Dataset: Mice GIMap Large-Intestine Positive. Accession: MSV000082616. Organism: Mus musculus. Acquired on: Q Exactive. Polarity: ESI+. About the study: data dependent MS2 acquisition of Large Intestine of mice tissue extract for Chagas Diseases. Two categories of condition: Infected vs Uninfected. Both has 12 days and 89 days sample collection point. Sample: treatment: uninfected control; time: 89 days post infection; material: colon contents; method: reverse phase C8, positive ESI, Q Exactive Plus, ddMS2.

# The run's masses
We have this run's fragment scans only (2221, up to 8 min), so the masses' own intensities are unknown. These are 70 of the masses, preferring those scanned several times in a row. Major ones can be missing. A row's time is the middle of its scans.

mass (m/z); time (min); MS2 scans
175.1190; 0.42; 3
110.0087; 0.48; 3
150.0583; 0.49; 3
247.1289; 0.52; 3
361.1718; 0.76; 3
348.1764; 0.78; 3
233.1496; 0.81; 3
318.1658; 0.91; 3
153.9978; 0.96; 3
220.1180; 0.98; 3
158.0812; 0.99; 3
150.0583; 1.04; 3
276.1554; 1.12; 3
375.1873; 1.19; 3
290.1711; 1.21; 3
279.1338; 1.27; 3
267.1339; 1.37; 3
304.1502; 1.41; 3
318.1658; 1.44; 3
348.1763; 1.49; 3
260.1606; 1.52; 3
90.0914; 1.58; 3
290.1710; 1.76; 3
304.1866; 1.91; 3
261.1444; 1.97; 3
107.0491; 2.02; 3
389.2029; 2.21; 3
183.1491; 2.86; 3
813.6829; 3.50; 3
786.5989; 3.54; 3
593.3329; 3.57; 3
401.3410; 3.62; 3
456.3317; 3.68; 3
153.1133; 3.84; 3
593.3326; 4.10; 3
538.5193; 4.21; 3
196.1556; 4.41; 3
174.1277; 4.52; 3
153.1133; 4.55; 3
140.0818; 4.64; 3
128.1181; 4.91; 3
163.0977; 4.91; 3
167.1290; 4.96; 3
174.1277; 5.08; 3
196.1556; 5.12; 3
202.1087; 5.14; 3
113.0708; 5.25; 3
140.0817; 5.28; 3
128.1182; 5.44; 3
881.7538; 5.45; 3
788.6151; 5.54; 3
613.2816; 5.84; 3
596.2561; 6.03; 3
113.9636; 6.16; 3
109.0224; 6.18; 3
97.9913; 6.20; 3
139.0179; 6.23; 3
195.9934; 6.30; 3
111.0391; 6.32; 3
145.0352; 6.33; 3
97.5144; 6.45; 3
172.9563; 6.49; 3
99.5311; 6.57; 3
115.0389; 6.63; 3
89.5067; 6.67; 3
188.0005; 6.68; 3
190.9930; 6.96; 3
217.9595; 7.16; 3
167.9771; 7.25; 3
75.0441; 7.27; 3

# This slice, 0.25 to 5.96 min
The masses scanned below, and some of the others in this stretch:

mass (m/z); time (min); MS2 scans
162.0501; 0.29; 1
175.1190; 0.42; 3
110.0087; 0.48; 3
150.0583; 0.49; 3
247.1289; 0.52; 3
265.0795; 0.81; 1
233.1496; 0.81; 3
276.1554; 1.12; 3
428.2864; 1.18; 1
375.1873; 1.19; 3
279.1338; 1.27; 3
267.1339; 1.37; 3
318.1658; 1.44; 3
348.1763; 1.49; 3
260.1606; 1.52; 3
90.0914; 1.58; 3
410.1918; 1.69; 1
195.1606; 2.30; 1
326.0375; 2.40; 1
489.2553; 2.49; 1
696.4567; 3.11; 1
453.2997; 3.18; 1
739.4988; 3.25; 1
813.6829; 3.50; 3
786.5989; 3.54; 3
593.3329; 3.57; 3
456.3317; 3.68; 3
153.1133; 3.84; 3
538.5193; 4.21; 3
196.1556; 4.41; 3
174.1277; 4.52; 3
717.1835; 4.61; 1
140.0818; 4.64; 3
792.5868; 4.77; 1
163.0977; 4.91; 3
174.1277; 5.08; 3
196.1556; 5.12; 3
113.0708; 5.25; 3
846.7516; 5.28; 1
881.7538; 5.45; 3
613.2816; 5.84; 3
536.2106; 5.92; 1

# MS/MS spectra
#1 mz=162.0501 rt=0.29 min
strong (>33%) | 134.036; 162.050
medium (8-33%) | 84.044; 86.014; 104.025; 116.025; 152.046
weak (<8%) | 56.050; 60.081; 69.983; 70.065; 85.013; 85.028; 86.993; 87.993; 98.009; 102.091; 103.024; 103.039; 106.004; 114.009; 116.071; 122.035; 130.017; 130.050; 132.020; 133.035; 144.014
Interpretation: By mass alone: 84.044 C4H6NO+.

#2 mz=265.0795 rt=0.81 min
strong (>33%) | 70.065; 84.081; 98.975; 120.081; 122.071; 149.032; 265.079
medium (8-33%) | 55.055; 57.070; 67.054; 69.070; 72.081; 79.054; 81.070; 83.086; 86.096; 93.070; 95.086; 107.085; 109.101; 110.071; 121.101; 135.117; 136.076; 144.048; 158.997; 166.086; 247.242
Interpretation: Tentative composition C10H14N2NaO5+. Another ion of the same compound would help confirm this.

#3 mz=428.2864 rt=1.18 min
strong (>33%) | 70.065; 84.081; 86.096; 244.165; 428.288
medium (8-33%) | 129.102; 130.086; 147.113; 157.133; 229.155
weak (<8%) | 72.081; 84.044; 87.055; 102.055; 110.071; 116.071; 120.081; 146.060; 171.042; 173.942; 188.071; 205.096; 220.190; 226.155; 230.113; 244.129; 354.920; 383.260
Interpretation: C20H38N5O5+; most likely C20H37N5O5 as [M+H]+. No structure assigned. A better scan would help confirm this.

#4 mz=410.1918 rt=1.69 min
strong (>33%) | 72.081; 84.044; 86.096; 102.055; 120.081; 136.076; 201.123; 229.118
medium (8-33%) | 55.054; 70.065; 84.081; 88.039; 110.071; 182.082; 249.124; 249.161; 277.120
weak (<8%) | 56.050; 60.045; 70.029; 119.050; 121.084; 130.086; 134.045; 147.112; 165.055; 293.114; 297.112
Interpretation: Tentatively Val-Glu-Tyr, CC(C)C(N)C(=O)NC(CCC(=O)O)C(=O)NC(Cc1ccc(O)cc1)C(=O)O or a related isomer (C19H27N3O7, [M+H]+). Class: Polypeptides.
Chance of each structure for C19H27N3O7 [M+H]+:
- Val-Glu-Tyr, CC(C)C(N)C(=O)NC(CCC(=O)O)C(=O)NC(Cc1ccc(O)cc1)C(=O)O (29%)
- Glu-Val-Tyr, CC(C)C(NC(=O)C(N)CCC(=O)O)C(=O)NC(Cc1ccc(O)cc1)C(=O)O (8%)
- something else (63%)

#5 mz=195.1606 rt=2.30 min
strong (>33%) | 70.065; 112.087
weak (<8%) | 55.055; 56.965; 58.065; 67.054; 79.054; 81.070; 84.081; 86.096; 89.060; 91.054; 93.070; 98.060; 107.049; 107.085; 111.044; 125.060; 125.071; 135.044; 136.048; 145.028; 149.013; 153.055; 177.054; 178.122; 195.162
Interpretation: Tentative composition C10H19N4+.

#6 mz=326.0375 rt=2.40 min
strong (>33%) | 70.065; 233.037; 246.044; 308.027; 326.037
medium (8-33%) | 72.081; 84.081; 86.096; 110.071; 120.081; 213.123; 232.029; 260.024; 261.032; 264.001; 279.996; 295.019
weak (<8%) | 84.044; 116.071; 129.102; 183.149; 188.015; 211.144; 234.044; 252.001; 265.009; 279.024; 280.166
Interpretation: Precursor loses H2O to 308.027, C2H6O to 279.996. [M+H]+ of C11H11N5O3S2; best candidate, uncertain: Urothion, CSc1c(C(O)CO)sc2nc3nc(N)[nH]c(=O)c3nc12.
Chance of each structure for C11H11N5O3S2 [M+H]+:
- Urothion, CSc1c(C(O)CO)sc2nc3nc(N)[nH]c(=O)c3nc12 (68%)
- something else (32%)

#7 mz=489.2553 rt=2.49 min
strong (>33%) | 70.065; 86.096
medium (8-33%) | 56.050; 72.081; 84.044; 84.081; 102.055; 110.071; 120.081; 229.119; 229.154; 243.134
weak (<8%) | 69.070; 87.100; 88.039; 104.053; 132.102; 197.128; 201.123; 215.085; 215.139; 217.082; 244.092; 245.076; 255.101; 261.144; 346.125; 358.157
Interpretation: C21H37N4O9+; most likely C21H36N4O9 as [M+H]+. No structure assigned.

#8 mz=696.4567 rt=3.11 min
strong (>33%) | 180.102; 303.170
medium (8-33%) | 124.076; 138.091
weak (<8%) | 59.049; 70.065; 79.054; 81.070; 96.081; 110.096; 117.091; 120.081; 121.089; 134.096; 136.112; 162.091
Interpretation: By mass alone: 138.091 C8H12NO+, 124.076 C7H10NO+, 120.081 C8H10N+, 59.049 C3H7O+. Ranked ion formulas (unconfirmed): C36H68NNaO8P+ 0.32.

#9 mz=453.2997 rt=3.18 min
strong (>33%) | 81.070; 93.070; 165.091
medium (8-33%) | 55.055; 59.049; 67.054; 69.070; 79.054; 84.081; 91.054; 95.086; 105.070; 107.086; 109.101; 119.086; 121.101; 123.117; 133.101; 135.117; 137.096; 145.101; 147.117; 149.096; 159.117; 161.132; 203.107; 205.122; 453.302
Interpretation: By mass alone: 121.101 C9H13+, 107.086 C8H11+, 95.086 C7H11+, 93.070 C7H9+, 81.070 C6H9+.

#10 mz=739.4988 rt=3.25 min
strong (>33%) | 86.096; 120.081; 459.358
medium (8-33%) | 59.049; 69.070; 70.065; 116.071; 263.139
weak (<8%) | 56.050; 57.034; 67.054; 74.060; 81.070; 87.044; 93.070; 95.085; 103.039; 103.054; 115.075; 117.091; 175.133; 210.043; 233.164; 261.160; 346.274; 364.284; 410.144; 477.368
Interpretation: C42H67N4O7+; most likely C42H66N4O7 as [M+H]+. No structure assigned.
Chance of each structure for C42H66N4O7 [M+H]+:
- CCCCCC=CCC=CCCCCCCCC(=O)NC(C(=O)NC(C(=O)NC(Cc1ccccc1)C(=O)N1CCCC1C(=O)O)C(C)CC)C(C)O (in silico) (18%)
- something else (82%)

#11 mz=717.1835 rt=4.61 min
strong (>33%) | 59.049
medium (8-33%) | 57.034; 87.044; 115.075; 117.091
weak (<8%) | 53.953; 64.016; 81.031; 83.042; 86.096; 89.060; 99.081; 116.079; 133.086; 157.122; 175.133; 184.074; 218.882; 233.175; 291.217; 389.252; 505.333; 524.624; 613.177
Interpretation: By mass alone: 117.091 C6H13O2+, 115.075 C6H11O2+, 87.044 C4H7O2+, 59.049 C3H7O+, 57.034 C3H5O+.

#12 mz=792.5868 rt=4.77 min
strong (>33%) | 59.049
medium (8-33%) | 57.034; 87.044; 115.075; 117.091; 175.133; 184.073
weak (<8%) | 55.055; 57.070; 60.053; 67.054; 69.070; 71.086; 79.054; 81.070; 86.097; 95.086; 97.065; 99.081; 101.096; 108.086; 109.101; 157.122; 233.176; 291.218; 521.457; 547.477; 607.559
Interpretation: Tentative composition C46H83NO7P+. A better scan would help confirm this.

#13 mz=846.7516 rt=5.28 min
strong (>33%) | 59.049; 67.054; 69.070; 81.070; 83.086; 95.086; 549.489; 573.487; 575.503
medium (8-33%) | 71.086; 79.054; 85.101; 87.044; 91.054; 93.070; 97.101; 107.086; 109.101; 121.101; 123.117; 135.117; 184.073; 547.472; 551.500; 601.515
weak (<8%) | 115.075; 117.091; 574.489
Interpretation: [M+NH4]+ of TG 50:3, C53H96O6 (rule-based lipid annotation).

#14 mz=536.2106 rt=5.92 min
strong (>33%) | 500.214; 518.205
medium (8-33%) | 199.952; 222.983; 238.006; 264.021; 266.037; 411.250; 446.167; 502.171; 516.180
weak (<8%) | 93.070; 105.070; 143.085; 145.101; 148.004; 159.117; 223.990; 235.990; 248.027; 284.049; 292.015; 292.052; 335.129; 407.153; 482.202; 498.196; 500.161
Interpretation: By mass alone: 145.101 C11H13+, 105.070 C8H9+.

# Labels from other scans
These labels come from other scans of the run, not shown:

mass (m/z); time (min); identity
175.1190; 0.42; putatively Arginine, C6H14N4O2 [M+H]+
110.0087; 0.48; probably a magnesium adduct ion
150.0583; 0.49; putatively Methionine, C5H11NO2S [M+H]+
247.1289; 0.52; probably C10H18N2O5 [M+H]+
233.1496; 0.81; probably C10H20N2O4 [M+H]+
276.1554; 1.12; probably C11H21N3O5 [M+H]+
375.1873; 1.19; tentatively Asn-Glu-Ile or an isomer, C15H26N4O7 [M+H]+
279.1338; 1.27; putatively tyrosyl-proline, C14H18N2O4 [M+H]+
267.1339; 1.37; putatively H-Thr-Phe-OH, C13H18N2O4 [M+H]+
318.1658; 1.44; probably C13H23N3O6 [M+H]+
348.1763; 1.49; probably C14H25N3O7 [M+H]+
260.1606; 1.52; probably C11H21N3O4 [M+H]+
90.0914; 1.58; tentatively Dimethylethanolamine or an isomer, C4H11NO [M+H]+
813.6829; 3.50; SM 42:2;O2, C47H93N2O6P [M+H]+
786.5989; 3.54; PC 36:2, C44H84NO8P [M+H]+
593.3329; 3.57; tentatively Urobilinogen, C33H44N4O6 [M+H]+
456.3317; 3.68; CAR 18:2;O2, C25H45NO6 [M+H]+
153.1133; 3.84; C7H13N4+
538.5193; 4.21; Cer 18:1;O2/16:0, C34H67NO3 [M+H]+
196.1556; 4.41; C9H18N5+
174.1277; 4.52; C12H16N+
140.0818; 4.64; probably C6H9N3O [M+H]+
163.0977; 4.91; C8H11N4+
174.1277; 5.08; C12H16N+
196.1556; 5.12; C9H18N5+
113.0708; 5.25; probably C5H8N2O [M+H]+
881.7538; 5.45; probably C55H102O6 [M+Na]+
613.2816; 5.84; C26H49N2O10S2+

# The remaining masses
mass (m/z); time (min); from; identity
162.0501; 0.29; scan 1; not assigned
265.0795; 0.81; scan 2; tentatively C10H14N2NaO5+
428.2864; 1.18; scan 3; probably C20H37N5O5 [M+H]+
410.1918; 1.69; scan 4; tentatively Val-Glu-Tyr or an isomer, C19H27N3O7 [M+H]+
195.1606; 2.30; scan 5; tentatively C10H19N4+
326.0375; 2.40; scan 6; tentatively Urothion, C11H11N5O3S2 [M+H]+
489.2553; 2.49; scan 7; probably C21H36N4O9 [M+H]+
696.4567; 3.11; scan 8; not assigned
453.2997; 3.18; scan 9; not assigned
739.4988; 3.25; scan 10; probably C42H66N4O7 [M+H]+
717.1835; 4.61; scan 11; not assigned
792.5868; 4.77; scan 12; tentatively C46H83NO7P+
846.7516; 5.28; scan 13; TG 50:3, C53H96O6 [M+NH4]+
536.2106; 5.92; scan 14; not assigned